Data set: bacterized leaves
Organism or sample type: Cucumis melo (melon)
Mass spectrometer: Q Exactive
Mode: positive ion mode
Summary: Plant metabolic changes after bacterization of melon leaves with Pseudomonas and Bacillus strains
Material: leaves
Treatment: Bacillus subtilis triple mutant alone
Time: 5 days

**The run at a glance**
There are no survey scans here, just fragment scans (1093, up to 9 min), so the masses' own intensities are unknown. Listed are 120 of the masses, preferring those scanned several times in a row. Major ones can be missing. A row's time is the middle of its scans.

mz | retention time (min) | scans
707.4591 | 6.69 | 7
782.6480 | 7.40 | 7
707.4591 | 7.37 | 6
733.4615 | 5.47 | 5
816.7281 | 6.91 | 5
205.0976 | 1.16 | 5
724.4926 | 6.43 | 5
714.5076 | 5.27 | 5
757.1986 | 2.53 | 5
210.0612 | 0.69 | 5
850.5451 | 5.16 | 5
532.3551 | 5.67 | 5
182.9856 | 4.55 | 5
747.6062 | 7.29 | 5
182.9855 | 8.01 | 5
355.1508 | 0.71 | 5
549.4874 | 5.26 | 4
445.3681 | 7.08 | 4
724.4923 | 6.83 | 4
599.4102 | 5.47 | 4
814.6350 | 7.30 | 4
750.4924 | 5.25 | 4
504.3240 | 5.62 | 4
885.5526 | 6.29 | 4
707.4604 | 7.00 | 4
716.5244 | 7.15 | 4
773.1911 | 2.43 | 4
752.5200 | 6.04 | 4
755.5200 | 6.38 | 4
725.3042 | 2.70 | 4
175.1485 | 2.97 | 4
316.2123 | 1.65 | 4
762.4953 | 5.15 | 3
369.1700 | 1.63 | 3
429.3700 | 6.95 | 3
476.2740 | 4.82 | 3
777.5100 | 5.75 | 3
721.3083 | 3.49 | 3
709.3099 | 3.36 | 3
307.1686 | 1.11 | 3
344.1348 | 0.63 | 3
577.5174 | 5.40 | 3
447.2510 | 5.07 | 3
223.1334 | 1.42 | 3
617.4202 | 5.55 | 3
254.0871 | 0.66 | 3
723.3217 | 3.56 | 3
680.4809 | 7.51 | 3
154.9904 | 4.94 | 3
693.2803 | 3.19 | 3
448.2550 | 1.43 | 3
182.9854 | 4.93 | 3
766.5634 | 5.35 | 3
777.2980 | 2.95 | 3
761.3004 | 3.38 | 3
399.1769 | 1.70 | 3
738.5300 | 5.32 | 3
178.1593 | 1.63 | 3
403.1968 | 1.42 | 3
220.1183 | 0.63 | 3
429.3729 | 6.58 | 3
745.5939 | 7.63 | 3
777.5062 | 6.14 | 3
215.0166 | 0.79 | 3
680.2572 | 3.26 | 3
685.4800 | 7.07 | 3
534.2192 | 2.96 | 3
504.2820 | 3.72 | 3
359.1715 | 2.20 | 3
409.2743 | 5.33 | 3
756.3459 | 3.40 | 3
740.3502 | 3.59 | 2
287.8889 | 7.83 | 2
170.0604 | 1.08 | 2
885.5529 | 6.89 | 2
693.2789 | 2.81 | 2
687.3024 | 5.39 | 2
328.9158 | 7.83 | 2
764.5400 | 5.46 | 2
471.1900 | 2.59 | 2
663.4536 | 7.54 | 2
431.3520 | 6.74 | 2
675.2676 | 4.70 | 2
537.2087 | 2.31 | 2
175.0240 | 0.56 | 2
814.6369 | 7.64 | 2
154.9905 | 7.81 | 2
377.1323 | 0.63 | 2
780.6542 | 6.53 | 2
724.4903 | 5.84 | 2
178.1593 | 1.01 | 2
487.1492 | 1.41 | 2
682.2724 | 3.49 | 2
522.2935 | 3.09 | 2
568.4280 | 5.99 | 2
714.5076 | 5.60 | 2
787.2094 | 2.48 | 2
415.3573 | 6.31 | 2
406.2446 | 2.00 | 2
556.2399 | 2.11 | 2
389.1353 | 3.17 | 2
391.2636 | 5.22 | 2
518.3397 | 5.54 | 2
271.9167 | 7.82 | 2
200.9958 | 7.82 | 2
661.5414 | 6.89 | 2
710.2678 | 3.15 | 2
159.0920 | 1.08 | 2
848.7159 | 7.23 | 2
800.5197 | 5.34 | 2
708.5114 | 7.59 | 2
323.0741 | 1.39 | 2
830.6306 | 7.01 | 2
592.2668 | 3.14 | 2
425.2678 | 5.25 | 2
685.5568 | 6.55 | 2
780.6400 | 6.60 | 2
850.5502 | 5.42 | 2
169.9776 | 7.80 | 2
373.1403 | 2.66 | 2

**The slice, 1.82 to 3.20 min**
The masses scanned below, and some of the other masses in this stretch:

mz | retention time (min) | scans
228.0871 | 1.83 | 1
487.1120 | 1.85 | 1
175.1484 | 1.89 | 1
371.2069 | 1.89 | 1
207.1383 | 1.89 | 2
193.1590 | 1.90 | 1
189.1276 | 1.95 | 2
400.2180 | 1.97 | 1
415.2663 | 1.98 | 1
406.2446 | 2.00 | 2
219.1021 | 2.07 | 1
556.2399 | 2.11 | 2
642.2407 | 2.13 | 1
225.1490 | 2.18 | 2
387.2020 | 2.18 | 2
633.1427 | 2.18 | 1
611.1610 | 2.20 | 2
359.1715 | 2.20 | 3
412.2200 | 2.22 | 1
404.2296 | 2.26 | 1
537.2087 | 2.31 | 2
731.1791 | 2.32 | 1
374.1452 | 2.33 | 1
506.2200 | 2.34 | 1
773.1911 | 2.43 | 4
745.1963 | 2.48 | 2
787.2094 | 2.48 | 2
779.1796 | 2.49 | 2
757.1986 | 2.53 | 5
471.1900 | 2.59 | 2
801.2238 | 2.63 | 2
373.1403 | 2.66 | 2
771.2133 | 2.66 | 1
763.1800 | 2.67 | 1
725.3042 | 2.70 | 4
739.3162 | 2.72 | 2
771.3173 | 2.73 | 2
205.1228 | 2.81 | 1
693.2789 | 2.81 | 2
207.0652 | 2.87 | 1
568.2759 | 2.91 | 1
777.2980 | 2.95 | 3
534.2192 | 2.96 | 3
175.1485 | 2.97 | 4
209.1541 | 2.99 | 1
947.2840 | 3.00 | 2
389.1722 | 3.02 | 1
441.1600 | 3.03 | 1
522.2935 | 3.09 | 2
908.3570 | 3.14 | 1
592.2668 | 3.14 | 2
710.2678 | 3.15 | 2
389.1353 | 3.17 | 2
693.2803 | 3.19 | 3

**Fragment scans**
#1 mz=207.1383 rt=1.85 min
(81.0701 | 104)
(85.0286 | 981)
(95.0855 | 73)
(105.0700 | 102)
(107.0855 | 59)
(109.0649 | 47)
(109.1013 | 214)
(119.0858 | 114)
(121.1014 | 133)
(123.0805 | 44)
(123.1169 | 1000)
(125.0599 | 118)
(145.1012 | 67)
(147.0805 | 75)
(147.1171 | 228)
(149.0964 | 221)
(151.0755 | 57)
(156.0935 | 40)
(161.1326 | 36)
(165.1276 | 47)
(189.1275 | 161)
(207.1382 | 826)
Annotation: The ion is C13H19O2+.
Peak assignments:
  207.1382 precursor
  189.1275 C13H17O+ (H2O lost)
  165.1276 C11H17O+ (C2H2O lost)
  151.0755 C9H11O2+ (C4H8 lost)
  149.0964 C10H13O+ (C3H6O lost)
  147.1171 C11H15+ (C2H4O2 lost)
  147.0805 C10H11O+ (C3H8O lost)
  145.1012 C11H13+ (C2H6O2 lost)
  125.0599 C7H9O2+ (C6H10 lost)
  123.1169 C9H15+ (C4H4O2 lost)
  123.0805 C8H11O+ (C5H8O lost)
  121.1014 C9H13+ (C4H6O2 lost)
  119.0858 C9H11+ (C4H8O2 lost)
  109.1013 C8H13+ (C5H6O2 lost)
  109.0649 C7H9O+ (C6H10O lost)
  107.0855 C8H11+
  105.0700 C8H9+
  95.0855 C7H11+
  85.0286 C4H5O2+
  81.0701 C6H9+

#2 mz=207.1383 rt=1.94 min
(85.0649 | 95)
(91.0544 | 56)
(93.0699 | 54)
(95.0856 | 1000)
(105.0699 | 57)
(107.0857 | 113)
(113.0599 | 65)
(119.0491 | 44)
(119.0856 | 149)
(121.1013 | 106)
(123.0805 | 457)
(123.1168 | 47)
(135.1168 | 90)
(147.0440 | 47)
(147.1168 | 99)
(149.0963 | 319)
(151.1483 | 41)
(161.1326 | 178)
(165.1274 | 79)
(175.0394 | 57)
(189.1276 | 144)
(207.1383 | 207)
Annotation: The ion is C13H19O2+.
Peak assignments:
  207.1383 precursor
  189.1276 C13H17O+ (H2O lost)
  165.1274 C11H17O+ (C2H2O lost)
  161.1326 C12H17+ (CH2O2 lost)
  151.1483 C11H19+ (C2O2 lost)
  149.0963 C10H13O+ (C3H6O lost)
  147.1168 C11H15+ (C2H4O2 lost)
  135.1168 C10H15+ (C3H4O2 lost)
  123.1168 C9H15+ (C4H4O2 lost)
  123.0805 C8H11O+ (C5H8O lost)
  121.1013 C9H13+ (C4H6O2 lost)
  119.0856 C9H11+ (C4H8O2 lost)
  119.0491 C8H7O+ (C5H12O lost)
  113.0599 C6H9O2+ (C7H10 lost)
  107.0857 C8H11+
  105.0699 C8H9+
  95.0856 C7H11+
  93.0699 C7H9+
  91.0544 C7H7+
  85.0649 C5H9O+
Ranked candidates for C13H18O2 [M+H]+:
  4-Oxo-b-ionone, CC(=O)C=CC1=C(C)C(=O)CCC1(C)C: 0.08
  3,5,5-trimethyl-4-[(E)-3-oxobut-1-enyl]cyclohex-2-en-1-one, CC(=O)C=CC1C(C)=CC(=O)CC1(C)C: 0.05
  other: 0.87

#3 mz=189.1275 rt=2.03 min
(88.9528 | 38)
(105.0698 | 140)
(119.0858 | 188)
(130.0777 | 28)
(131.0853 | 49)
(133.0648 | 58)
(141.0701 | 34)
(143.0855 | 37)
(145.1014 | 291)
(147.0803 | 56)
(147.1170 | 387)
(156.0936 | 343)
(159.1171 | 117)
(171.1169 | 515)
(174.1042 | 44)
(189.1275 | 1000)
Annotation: The ion is C13H17O+.
Peak assignments:
  189.1275 precursor
  171.1169 C13H15+ (H2O lost)
  159.1171 C12H15+ (CH2O lost)
  156.0936 C12H12+•
  147.1170 C11H15+ (C2H2O lost)
  147.0803 C10H11O+ (C3H6 lost)
  145.1014 C11H13+ (C2H4O lost)
  143.0855 C11H11+ (C2H6O lost)
  141.0701 C11H9+
  133.0648 C9H9O+ (C4H8 lost)
  131.0853 C10H11+ (C3H6O lost)
  119.0858 C9H11+ (C4H6O lost)
  105.0698 C8H9+ (C5H8O lost)

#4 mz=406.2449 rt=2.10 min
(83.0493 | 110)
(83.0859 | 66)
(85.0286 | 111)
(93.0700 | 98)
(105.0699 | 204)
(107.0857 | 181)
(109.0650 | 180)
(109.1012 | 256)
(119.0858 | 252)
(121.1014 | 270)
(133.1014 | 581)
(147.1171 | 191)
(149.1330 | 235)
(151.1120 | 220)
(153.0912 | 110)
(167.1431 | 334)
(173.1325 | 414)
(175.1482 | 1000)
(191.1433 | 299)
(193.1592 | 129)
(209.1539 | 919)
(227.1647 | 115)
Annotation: Ion C19H36NO8+, likely [M+NH4]+ of C19H32O8; structure open. Class: Prenol lipids.
Peak assignments:
  227.1647 C13H23O3+
  209.1539 C13H21O2+
  193.1592 C13H21O+
  191.1433 C13H19O+
  175.1482 C13H19+
  173.1325 C13H17+
  167.1431 C11H19O+
  153.0912 C9H13O2+
  151.1120 C10H15O+
  149.1330 C11H17+
  147.1171 C11H15+
  133.1014 C10H13+
  121.1014 C9H13+
  119.0858 C9H11+
  109.1012 C8H13+
  109.0650 C7H9O+
  107.0857 C8H11+
  105.0699 C8H9+
  93.0700 C7H9+
  85.0286 C4H5O2+
  83.0859 C6H11+
  83.0493 C5H7O+

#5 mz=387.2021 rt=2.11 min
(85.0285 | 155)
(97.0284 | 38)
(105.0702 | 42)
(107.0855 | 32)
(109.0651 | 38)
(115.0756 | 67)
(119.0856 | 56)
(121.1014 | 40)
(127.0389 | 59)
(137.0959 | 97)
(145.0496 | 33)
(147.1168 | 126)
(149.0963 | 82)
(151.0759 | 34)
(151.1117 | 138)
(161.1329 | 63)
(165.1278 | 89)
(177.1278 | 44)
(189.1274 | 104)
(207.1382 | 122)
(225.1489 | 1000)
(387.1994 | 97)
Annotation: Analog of Megastigm-5-en-4-one 9-glucoside (CC1=C(CCC(C)OC2OC(CO)C(O)C(O)C2O)C(C)(C)CCC1=O); mass difference +13.9793, +O -H2. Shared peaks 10, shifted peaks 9. Ion C19H31O8+, neutral C19H30O8. The formula is firmer than the structure.
Peak assignments:
  387.1994 precursor
  225.1489 C13H21O3+
  207.1382 C13H19O2+
  189.1274 C13H17O+
  165.1278 C11H17O+
  151.0759 C9H11O2+
  149.0963 C10H13O+
  147.1168 C11H15+
  145.0496 C6H9O4+
  137.0959 C9H13O+
  127.0389 C6H7O3+
  121.1014 C9H13+
  119.0856 C9H11+
  109.0651 C7H9O+
  107.0855 C8H11+
  105.0702 C8H9+
  97.0284 C5H5O2+
  85.0285 C4H5O2+

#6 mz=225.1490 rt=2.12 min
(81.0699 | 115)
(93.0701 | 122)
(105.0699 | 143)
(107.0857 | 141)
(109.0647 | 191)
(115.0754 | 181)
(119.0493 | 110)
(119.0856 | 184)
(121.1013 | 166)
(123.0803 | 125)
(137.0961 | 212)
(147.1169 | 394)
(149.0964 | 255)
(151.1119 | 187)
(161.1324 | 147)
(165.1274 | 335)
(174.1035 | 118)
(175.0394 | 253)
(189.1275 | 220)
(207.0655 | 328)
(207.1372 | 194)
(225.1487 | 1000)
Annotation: Ion C13H21O3+, likely [M+H]+ of C13H20O3; structure open.
Peak assignments:
  225.1487 precursor
  207.1372 C13H19O2+ (H2O lost)
  189.1275 C13H17O+ (2 H2O lost)
  174.1035 C12H14O+•
  165.1274 C11H17O+ (C2H4O2 lost)
  161.1324 C12H17+ (CH2O2 + H2O lost)
  151.1119 C10H15O+ (C3H6O2 lost)
  149.0964 C10H13O+ (C3H8O2 lost)
  147.1169 C11H15+ (C2H6O3 lost)
  137.0961 C9H13O+ (C4H8O2 lost)
  123.0803 C8H11O+
  121.1013 C9H13+
  119.0856 C9H11+
  119.0493 C8H7O+
  115.0754 C6H11O2+
  109.0647 C7H9O+
  107.0857 C8H11+
  105.0699 C8H9+
  93.0701 C7H9+
  81.0699 C6H9+

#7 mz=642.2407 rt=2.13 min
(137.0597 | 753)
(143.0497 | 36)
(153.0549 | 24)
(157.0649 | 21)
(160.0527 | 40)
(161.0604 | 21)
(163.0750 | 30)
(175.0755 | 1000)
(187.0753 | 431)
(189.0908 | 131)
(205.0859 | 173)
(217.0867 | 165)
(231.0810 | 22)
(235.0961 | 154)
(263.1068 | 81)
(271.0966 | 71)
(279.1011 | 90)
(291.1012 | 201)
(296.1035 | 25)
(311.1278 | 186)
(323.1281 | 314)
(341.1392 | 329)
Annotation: Ion C29H40NO15+, likely [M+NH4]+ of C29H36O15; structure open. Class: Lignan glycosides.
Peak assignments:
  341.1392 C20H21O5+
  323.1281 C20H19O4+
  311.1278 C19H19O4+
  291.1012 C19H15O3+
  279.1011 C18H15O3+
  271.0966 C16H15O4+
  263.1068 C18H15O2+
  235.0961 C13H15O4+
  217.0867 C13H13O3+
  205.0859 C12H13O3+
  189.0908 C12H13O2+
  187.0753 C12H11O2+
  175.0755 C11H11O2+
  137.0597 C8H9O2+

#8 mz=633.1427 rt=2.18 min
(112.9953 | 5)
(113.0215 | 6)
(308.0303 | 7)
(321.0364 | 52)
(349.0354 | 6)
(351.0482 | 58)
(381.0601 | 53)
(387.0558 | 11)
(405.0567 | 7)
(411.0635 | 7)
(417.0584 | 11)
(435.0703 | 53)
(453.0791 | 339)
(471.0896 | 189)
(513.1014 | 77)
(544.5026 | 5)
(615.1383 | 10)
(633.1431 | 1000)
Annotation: [M+Na]+ of C27H30O16; a weak lead is Lutonarin, O=c1cc(-c2ccc(O)c(O)c2)oc2cc(OC3OC(CO)C(O)C(O)C3O)c(C3OC(CO)C(O)C(O)C3O)c(O)c12 or something close to it.
Peak assignments:
  633.1431 precursor
  471.0896 C21H20NaO11+
  453.0791 C21H18NaO10+
  435.0703 C21H16NaO9+
  351.0482 C17H12NaO7+
  321.0364 C16H10NaO6+
Ranked candidates for C27H30O16 [M+Na]+:
  Lutonarin, O=c1cc(-c2ccc(O)c(O)c2)oc2cc(OC3OC(CO)C(O)C(O)C3O)c(C3OC(CO)C(O)C(O)C3O)c(O)c12: 0.20
  Meloside L, O=c1cc(-c2ccc(O)c(O)c2)oc2cc(O)c(C3OC(CO)C(O)C(O)C3OC3OC(CO)C(O)C(O)C3O)c(O)c12: 0.06
  2''-O-Galactopyranosylorientin, O=c1cc(-c2ccc(O)c(O)c2)oc2c(C3OC(CO)C(O)C(O)C3OC3OC(CO)C(O)C(O)C3O)c(O)cc(O)c12: 0.04
  other: 0.70

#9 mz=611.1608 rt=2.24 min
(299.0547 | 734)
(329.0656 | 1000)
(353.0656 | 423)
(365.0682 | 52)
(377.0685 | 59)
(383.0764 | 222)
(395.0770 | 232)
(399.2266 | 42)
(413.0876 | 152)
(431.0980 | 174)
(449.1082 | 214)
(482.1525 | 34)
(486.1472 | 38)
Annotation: Comes out with scan 8, and the two masses fit one molecule, C27H30O16, as [M+Na]+ there and [M+H]+ here. The ion is then C27H31O16+.
Peak assignments:
  449.1082 C21H21O11+
  431.0980 C21H19O10+
  413.0876 C21H17O9+
  383.0764 C20H15O8+
  353.0656 C19H13O7+
  329.0656 C17H13O7+
  299.0547 C16H11O6+

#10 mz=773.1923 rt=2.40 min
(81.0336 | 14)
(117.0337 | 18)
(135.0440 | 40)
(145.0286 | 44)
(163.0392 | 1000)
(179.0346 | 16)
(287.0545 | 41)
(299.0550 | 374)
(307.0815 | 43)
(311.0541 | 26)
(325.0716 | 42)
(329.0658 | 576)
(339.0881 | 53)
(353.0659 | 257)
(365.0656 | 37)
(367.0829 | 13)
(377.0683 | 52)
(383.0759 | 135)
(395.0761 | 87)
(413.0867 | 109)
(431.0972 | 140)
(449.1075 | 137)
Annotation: Ion C36H37O19+, likely [M+H]+ of C36H36O19; structure open. Class: Flavonoids.
Peak assignments:
  449.1075 C21H21O11+
  431.0972 C21H19O10+
  413.0867 C21H17O9+
  395.0761 C21H15O8+
  383.0759 C20H15O8+
  377.0683 C21H13O7+
  353.0659 C19H13O7+
  339.0881 C19H15O6+
  329.0658 C17H13O7+
  325.0716 C18H13O6+
  307.0815 C15H15O7+
  299.0550 C16H11O6+
  287.0545 C15H11O6+
  163.0392 C9H7O3+
  145.0286 C9H5O2+
  135.0440 C8H7O2+
Ranked candidates for C36H36O19 [M+H]+:
  O=C(C=Cc1ccc(O)c(O)c1)OCC1OC(OC2C(c3c(O)cc4oc(-c5ccc(O)c(O)c5)cc(=O)c4c3O)OC(CO)C(O)C2O)C(O)C(O)C1O (in silico): 0.14
  O=C(C=Cc1ccc(O)c(O)c1)OCC1OC(Oc2cc3oc(-c4ccc(O)c(O)c4)cc(=O)c3c(O)c2C2OC(CO)C(O)C(O)C2O)C(O)C(O)C1O (in silico): 0.06
  other: 0.80

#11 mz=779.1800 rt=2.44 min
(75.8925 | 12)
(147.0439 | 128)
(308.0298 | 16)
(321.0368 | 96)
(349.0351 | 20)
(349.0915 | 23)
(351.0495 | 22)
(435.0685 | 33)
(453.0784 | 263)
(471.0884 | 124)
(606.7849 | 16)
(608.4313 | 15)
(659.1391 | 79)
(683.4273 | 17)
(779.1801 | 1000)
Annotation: Isoorientin 2''-[p-coumaroyl-(->6)-glucoside], O=C(C=Cc1ccc(O)cc1)OCC1OC(OC2C(c3c(O)cc4oc(-c5ccc(O)c(O)c5)cc(=O)c4c3O)OC(CO)C(O)C2O)C(O)C(O)C1O or a close isomer (C36H36O18, [M+Na]+). Class: Flavonoids.
Peak assignments:
  779.1801 precursor
  471.0884 C21H20NaO11+
  453.0784 C21H18NaO10+
  435.0685 C21H16NaO9+
  321.0368 C16H10NaO6+
  147.0439 C9H7O2+
Ranked candidates for C36H36O18 [M+Na]+:
  Isoorientin 2''-[p-coumaroyl-(->6)-glucoside], O=C(C=Cc1ccc(O)cc1)OCC1OC(OC2C(c3c(O)cc4oc(-c5ccc(O)c(O)c5)cc(=O)c4c3O)OC(CO)C(O)C2O)C(O)C(O)C1O: 0.25
  other: 0.75

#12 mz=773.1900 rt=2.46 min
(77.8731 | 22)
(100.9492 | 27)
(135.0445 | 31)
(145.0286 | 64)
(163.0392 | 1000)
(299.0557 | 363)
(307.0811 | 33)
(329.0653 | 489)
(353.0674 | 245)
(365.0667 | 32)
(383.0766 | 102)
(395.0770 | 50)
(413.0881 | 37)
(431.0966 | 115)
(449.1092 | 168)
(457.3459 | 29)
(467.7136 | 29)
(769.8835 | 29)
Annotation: Ion C36H37O19+, likely [M+H]+ of C36H36O19; structure open. Class: Flavonoids.
Peak assignments:
  449.1092 C21H21O11+
  431.0966 C21H19O10+
  395.0770 C21H15O8+
  383.0766 C20H15O8+
  353.0674 C19H13O7+
  329.0653 C17H13O7+
  299.0557 C16H11O6+
  163.0392 C9H7O3+
  145.0286 C9H5O2+
Ranked candidates for C36H36O19 [M+H]+:
  O=C(C=Cc1ccc(O)c(O)c1)OCC1OC(OC2C(c3c(O)cc4oc(-c5ccc(O)c(O)c5)cc(=O)c4c3O)OC(CO)C(O)C2O)C(O)C(O)C1O (in silico): 0.14
  O=C(C=Cc1ccc(O)c(O)c1)OCC1OC(Oc2cc3oc(-c4ccc(O)c(O)c4)cc(=O)c3c(O)c2C2OC(CO)C(O)C(O)C2O)C(O)C(O)C1O (in silico): 0.06
  other: 0.80

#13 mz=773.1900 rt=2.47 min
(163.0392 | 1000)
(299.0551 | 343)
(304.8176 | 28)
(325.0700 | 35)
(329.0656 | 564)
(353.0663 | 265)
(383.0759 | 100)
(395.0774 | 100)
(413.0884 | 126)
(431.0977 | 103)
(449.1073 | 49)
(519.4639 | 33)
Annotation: Ion C36H37O19+, likely [M+H]+ of C36H36O19; structure open.
Peak assignments:
  449.1073 C21H21O11+
  431.0977 C21H19O10+
  413.0884 C21H17O9+
  395.0774 C21H15O8+
  383.0759 C20H15O8+
  353.0663 C19H13O7+
  329.0656 C17H13O7+
  299.0551 C16H11O6+
  163.0392 C9H7O3+
Ranked candidates for C36H36O19 [M+H]+:
  O=C(C=Cc1ccc(O)c(O)c1)OCC1OC(OC2C(c3c(O)cc4oc(-c5ccc(O)c(O)c5)cc(=O)c4c3O)OC(CO)C(O)C2O)C(O)C(O)C1O (in silico): 0.14
  O=C(C=Cc1ccc(O)c(O)c1)OCC1OC(Oc2cc3oc(-c4ccc(O)c(O)c4)cc(=O)c3c(O)c2C2OC(CO)C(O)C(O)C2O)C(O)C(O)C1O (in silico): 0.06
  other: 0.80

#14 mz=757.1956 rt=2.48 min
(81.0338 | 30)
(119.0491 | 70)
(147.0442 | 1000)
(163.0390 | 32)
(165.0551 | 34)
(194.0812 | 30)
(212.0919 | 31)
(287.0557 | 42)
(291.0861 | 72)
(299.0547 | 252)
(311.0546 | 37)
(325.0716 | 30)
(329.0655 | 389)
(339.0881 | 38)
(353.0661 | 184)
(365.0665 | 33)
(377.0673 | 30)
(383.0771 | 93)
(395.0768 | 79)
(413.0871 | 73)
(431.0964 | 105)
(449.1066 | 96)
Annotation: Comes out with scan 11, and the two masses fit one molecule, C36H36O18, as [M+Na]+ there and [M+H]+ here. Isoorientin 2''-[p-coumaroyl-(->6)-glucoside], O=C(C=Cc1ccc(O)cc1)OCC1OC(OC2C(c3c(O)cc4oc(-c5ccc(O)c(O)c5)cc(=O)c4c3O)OC(CO)C(O)C2O)C(O)C(O)C1O or a close isomer (C36H36O18, [M+H]+). Class: Flavonoids.
Peak assignments:
  449.1066 C21H21O11+
  431.0964 C21H19O10+
  413.0871 C21H17O9+
  395.0768 C21H15O8+
  383.0771 C20H15O8+
  353.0661 C19H13O7+
  329.0655 C17H13O7+
  299.0547 C16H11O6+
  291.0861 C15H15O6+
  287.0557 C15H11O6+
  147.0442 C9H7O2+
  119.0491 C8H7O+
Ranked candidates for C36H36O18 [M+H]+:
  Isoorientin 2''-[p-coumaroyl-(->6)-glucoside], O=C(C=Cc1ccc(O)cc1)OCC1OC(OC2C(c3c(O)cc4oc(-c5ccc(O)c(O)c5)cc(=O)c4c3O)OC(CO)C(O)C2O)C(O)C(O)C1O: 0.10
  O=C(C=Cc1ccc(O)cc1)OCC1OC(Oc2cc3oc(-c4ccc(O)c(O)c4)cc(=O)c3c(O)c2C2OC(CO)C(O)C(O)C2O)C(O)C(O)C1O (in silico): 0.07
  other: 0.83

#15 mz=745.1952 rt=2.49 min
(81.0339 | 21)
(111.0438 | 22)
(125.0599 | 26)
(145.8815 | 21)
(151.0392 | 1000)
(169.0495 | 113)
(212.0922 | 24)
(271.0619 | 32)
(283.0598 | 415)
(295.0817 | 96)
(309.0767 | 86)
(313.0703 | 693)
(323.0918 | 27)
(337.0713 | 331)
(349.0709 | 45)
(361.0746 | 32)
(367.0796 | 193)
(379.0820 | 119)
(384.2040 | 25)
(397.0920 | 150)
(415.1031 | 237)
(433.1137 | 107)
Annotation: Ion C35H37O18+, likely [M+H]+ of C35H36O18; structure open. Class: Flavonoids.
Peak assignments:
  433.1137 C21H21O10+
  415.1031 C21H19O9+
  397.0920 C21H17O8+
  379.0820 C21H15O7+
  367.0796 C20H15O7+
  349.0709 C20H13O6+
  337.0713 C19H13O6+
  313.0703 C17H13O6+
  309.0767 C18H13O5+
  295.0817 C14H15O7+
  283.0598 C16H11O5+
  169.0495 C8H9O4+
  151.0392 C8H7O3+
Ranked candidates for C35H36O18 [M+H]+:
  COc1cc(C(=O)OCC2OC(OC3C(c4c(O)cc5oc(-c6ccc(O)cc6)cc(=O)c5c4O)OC(CO)C(O)C3O)C(O)C(O)C2O)ccc1O (in silico): 0.10
  other: 0.90

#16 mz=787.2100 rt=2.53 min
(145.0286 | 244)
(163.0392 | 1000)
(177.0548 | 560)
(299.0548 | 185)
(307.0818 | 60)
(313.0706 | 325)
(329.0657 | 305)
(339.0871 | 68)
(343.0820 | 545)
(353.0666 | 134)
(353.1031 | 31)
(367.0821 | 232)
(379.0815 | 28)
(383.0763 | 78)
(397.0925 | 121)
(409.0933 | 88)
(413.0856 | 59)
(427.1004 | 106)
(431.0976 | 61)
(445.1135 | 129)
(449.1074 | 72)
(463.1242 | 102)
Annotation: Ion C37H39O19+, likely [M+H]+ of C37H38O19; structure open. Class: Flavonoids.
Peak assignments:
  463.1242 C22H23O11+
  449.1074 C21H21O11+
  445.1135 C22H21O10+
  431.0976 C21H19O10+
  427.1004 C22H19O9+
  413.0856 C21H17O9+
  409.0933 C22H17O8+
  397.0925 C21H17O8+
  383.0763 C20H15O8+
  367.0821 C20H15O7+
  353.0666 C19H13O7+
  343.0820 C18H15O7+
  339.0871 C19H15O6+
  329.0657 C17H13O7+
  313.0706 C17H13O6+
  307.0818 C15H15O7+
  299.0548 C16H11O6+
  177.0548 C10H9O3+
  163.0392 C9H7O3+
  145.0286 C9H5O2+
Ranked candidates for C37H38O19 [M+H]+:
  COc1cc(-c2cc(=O)c3c(O)c(C4OC(CO)C(O)C(O)C4OC4OC(COC(=O)C=Cc5ccc(O)c(O)c5)C(O)C(O)C4O)c(O)cc3o2)ccc1O (in silico): 0.09
  COc1cc2oc(-c3ccc(O)c(O)c3)cc(=O)c2c(O)c1C1OC(CO)C(O)C(O)C1OC1OC(COC(=O)C=Cc2ccc(O)c(O)c2)C(O)C(O)C1O (in silico): 0.06
  other: 0.85

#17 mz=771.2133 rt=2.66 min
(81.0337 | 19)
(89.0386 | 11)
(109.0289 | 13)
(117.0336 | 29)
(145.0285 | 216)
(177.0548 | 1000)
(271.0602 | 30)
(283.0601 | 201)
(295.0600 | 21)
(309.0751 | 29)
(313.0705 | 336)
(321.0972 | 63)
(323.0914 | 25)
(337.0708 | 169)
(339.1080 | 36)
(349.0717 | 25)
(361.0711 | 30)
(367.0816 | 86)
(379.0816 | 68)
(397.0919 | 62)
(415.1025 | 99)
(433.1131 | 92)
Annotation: The ion is C37H39O18+.
Peak assignments:
  433.1131 C21H21O10+
  415.1025 C21H19O9+
  397.0919 C21H17O8+
  379.0816 C21H15O7+
  367.0816 C20H15O7+
  337.0708 C19H13O6+
  321.0972 C16H17O7+
  313.0705 C17H13O6+
  283.0601 C16H11O5+
  177.0548 C10H9O3+
  145.0285 C9H5O2+

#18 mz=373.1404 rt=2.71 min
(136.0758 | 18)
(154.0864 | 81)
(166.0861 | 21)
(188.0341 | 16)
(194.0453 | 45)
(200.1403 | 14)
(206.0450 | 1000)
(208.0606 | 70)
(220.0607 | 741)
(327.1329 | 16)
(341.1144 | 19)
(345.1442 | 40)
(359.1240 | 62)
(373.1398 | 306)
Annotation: Tentative composition C19H21N2O6+.
Peak assignments:
  373.1398 precursor
  359.1240 C18H19N2O6+ (CH2 lost)
  345.1442 C18H21N2O5+ (CO lost)
  220.0607 C11H10NO4+
  208.0606 C10H10NO4+
  206.0450 C10H8NO4+
  194.0453 C9H8NO4+
  154.0864 C8H12NO2+

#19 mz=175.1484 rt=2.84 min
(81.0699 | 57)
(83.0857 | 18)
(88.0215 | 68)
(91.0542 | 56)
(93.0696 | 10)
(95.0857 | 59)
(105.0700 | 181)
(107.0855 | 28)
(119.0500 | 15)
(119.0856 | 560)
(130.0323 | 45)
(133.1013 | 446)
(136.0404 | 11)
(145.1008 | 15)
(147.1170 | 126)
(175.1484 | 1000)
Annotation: The ion is C13H19+.
Peak assignments:
  175.1484 precursor
  147.1170 C11H15+ (C2H4 lost)
  133.1013 C10H13+ (C3H6 lost)
  119.0856 C9H11+ (C4H8 lost)
  107.0855 C8H11+ (C5H8 lost)
  105.0700 C8H9+ (C5H10 lost)
  95.0857 C7H11+ (C6H8 lost)
  91.0542 C7H7+ (C6H12 lost)
  81.0699 C6H9+ (C7H10 lost)

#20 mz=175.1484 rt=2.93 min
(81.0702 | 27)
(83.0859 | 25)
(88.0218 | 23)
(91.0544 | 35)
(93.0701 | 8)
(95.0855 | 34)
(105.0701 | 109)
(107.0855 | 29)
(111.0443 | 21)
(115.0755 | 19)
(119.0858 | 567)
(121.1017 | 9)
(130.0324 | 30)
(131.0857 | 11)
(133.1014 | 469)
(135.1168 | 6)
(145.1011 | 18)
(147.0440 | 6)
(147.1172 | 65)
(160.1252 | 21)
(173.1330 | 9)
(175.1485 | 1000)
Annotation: The ion is C13H19+.
Peak assignments:
  175.1485 precursor
  147.1172 C11H15+ (C2H4 lost)
  133.1014 C10H13+ (C3H6 lost)
  119.0858 C9H11+ (C4H8 lost)
  107.0855 C8H11+ (C5H8 lost)
  105.0701 C8H9+ (C5H10 lost)
  95.0855 C7H11+ (C6H8 lost)
  91.0544 C7H7+ (C6H12 lost)
  83.0859 C6H11+ (C7H8 lost)
  81.0702 C6H9+ (C7H10 lost)
Ranked candidates for C13H20O [M+H-H2O]+:
  2,5,5-trimethyl-1,3,6,7-tetrahydronaphthalen-2-ol, CC1(O)CC=C2C(=CCCC2(C)C)C1: 0.12
  CC1=CC2=CC(O)CC(C)(C)C2CC1 (in silico): 0.03
  other: 0.85

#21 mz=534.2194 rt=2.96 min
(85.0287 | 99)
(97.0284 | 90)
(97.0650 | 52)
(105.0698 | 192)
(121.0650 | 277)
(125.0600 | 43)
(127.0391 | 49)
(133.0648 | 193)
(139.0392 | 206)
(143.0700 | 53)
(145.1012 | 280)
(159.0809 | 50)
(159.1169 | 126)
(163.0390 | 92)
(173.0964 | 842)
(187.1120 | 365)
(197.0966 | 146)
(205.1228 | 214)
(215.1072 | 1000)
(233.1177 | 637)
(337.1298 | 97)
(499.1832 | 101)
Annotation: Ion C23H36NO13+, likely [M+NH4]+ of C23H32O13; structure open.
Peak assignments:
  499.1832 C23H31O12+ (H2O + NH3 lost)
  337.1298 C17H21O7+
  233.1177 C14H17O3+
  215.1072 C14H15O2+
  205.1228 C13H17O2+
  197.0966 C14H13O+
  187.1120 C13H15O+
  173.0964 C12H13O+
  163.0390 C9H7O3+
  159.1169 C12H15+
  159.0809 C11H11O+
  145.1012 C11H13+
  143.0700 C7H11O3+
  139.0392 C7H7O3+
  133.0648 C9H9O+
  127.0391 C6H7O3+
  125.0600 C7H9O2+
  121.0650 C8H9O+
  105.0698 C8H9+
  97.0650 C6H9O+
  97.0284 C5H5O2+
  85.0287 C4H5O2+

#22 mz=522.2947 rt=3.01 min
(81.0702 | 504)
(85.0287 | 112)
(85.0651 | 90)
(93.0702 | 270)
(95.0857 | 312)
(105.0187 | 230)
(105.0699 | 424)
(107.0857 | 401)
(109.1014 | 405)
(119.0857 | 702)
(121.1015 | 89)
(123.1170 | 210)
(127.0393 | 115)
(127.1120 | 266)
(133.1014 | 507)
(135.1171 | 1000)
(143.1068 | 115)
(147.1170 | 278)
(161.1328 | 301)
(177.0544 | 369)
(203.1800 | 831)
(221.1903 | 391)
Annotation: Ion C24H44NO11+, likely [M+NH4]+ of C24H40O11; structure open.
Peak assignments:
  221.1903 C15H25O+
  203.1800 C15H23+
  177.0544 C10H9O3+
  161.1328 C12H17+
  147.1170 C11H15+
  143.1068 C8H15O2+
  135.1171 C10H15+
  133.1014 C10H13+
  127.1120 C8H15O+
  127.0393 C6H7O3+
  123.1170 C9H15+
  121.1015 C9H13+
  119.0857 C9H11+
  109.1014 C8H13+
  107.0857 C8H11+
  105.0699 C8H9+
  105.0187 C3H5O4+
  95.0857 C7H11+
  93.0702 C7H9+
  85.0651 C5H9O+
  85.0287 C4H5O2+
  81.0702 C6H9+

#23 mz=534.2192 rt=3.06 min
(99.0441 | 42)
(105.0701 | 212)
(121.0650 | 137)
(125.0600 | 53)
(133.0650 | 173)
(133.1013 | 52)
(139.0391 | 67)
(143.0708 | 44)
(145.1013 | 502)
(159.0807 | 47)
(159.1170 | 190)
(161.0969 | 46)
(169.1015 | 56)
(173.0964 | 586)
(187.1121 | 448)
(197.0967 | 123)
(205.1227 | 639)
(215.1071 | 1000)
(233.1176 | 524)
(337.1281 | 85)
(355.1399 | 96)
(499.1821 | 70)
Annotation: Ion C23H36NO13+, likely [M+NH4]+ of C23H32O13; structure open.
Peak assignments:
  499.1821 C23H31O12+ (H2O + NH3 lost)
  355.1399 C17H23O8+
  337.1281 C17H21O7+
  233.1176 C14H17O3+
  215.1071 C14H15O2+
  205.1227 C13H17O2+
  197.0967 C14H13O+
  187.1121 C13H15O+
  173.0964 C12H13O+
  169.1015 C13H13+
  161.0969 C11H13O+
  159.1170 C12H15+
  159.0807 C11H11O+
  145.1013 C11H13+
  143.0708 C7H11O3+
  139.0391 C7H7O3+
  133.1013 C10H13+
  133.0650 C9H9O+
  125.0600 C7H9O2+
  121.0650 C8H9O+
  105.0701 C8H9+
  99.0441 C5H7O2+

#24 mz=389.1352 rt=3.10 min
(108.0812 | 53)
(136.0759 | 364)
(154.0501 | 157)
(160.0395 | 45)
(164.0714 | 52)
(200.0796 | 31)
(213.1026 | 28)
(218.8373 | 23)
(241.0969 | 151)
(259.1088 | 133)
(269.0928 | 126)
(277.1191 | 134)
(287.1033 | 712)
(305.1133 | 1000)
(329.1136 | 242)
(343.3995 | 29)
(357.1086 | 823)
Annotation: Ion C19H21N2O7+, likely [M+H]+ of C19H20N2O7; structure open.
Peak assignments:
  357.1086 C18H17N2O6+ (CH4O lost)
  329.1136 C17H17N2O5+ (C2H4O2 lost)
  305.1133 C15H17N2O5+ (C4H4O2 lost)
  287.1033 C15H15N2O4+
  277.1191 C14H17N2O4+
  269.0928 C15H13N2O3+
  259.1088 C14H15N2O3+
  241.0969 C14H13N2O2+
  164.0714 C9H10NO2+
  160.0395 C9H6NO2+
  154.0501 C7H8NO3+
  136.0759 C8H10NO+
  108.0812 C7H10N+

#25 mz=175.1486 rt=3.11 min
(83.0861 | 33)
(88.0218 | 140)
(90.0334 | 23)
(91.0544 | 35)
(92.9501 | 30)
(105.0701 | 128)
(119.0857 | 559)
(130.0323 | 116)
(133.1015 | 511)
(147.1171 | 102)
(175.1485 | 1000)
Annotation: The ion is C13H19+.
Peak assignments:
  175.1485 precursor
  147.1171 C11H15+ (C2H4 lost)
  133.1015 C10H13+ (C3H6 lost)
  119.0857 C9H11+ (C4H8 lost)
  105.0701 C8H9+ (C5H10 lost)
  91.0544 C7H7+ (C6H12 lost)
  83.0861 C6H11+ (C7H8 lost)
Ranked candidates for C13H20O [M+H-H2O]+:
  2,5,5-trimethyl-1,3,6,7-tetrahydronaphthalen-2-ol, CC1(O)CC=C2C(=CCCC2(C)C)C1: 0.12
  CC1=CC2=CC(O)CC(C)(C)C2CC1 (in silico): 0.03
  other: 0.85

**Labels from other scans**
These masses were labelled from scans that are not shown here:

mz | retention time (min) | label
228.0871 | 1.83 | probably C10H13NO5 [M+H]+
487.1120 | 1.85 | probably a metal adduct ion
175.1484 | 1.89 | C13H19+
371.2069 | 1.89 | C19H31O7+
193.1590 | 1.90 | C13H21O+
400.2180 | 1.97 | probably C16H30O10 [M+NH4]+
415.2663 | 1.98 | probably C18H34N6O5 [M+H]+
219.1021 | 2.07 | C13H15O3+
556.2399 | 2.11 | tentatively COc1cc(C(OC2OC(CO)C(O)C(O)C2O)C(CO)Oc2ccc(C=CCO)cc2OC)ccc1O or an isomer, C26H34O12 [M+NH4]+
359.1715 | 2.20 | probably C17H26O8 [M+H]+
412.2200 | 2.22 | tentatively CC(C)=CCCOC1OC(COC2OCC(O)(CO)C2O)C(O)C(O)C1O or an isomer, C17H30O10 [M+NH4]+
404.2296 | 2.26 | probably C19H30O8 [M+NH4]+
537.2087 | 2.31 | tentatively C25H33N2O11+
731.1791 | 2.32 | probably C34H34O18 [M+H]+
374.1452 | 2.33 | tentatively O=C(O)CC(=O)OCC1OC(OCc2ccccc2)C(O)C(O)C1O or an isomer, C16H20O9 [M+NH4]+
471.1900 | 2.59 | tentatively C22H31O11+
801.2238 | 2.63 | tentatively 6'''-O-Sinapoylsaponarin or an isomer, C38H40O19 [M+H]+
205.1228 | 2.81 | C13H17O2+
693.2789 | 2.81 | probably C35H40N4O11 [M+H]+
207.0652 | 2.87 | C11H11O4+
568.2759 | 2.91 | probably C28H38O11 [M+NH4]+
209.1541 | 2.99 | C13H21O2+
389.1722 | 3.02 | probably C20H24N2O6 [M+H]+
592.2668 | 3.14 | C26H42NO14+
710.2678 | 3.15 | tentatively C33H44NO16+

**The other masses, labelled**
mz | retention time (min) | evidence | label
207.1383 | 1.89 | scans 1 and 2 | C13H19O2+
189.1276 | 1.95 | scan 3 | C13H17O+
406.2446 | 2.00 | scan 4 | probably C19H32O8 [M+NH4]+
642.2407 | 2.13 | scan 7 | probably C29H36O15 [M+NH4]+
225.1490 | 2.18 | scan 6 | probably C13H20O3 [M+H]+
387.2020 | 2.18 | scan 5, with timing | probably [M+H]+ of the molecule that gives 404.2296 (C19H30O8)
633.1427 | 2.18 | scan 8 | tentatively Lutonarin or an isomer, C27H30O16 [M+Na]+
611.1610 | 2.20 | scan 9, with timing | probably [M+H]+ of the molecule that gives 633.1427 (tentatively Lutonarin or an isomer)
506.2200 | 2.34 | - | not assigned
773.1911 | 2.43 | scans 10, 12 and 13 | probably C36H36O19 [M+H]+
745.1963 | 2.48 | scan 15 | probably C35H36O18 [M+H]+
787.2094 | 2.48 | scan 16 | probably C37H38O19 [M+H]+
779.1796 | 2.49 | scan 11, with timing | probably [M+Na]+ of the molecule that gives 757.1986 (C36H36O18)
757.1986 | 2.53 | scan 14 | Isoorientin 2''-[p-coumaroyl-(->6)-glucoside] or an isomer, C36H36O18 [M+H]+
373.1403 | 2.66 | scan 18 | tentatively C19H21N2O6+
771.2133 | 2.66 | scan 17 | C37H39O18+
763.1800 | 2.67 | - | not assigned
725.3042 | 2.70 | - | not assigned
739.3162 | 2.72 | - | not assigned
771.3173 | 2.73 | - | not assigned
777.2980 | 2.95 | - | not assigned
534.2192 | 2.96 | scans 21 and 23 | probably C23H32O13 [M+NH4]+
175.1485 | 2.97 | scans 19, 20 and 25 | C13H19+
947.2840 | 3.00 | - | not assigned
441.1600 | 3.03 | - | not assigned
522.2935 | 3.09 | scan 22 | probably C24H40O11 [M+NH4]+
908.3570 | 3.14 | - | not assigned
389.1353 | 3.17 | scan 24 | probably C19H20N2O7 [M+H]+
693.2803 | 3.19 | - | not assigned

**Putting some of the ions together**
- At 2.18 min, 2 masses probably come from one molecule, tentatively Lutonarin or an isomer (C27H30O16): 633.1427 [M+Na]+ and 611.1610 [M+H]+.
- At 2.26 min, 2 masses probably come from one molecule, C19H30O8: 404.2296 [M+NH4]+ and 387.2020 [M+H]+.
- At 2.53 min, 2 masses probably come from one molecule, Isoorientin 2''-[p-coumaroyl-(->6)-glucoside] or an isomer (C36H36O18): 757.1986 [M+H]+ and 779.1796 [M+Na]+.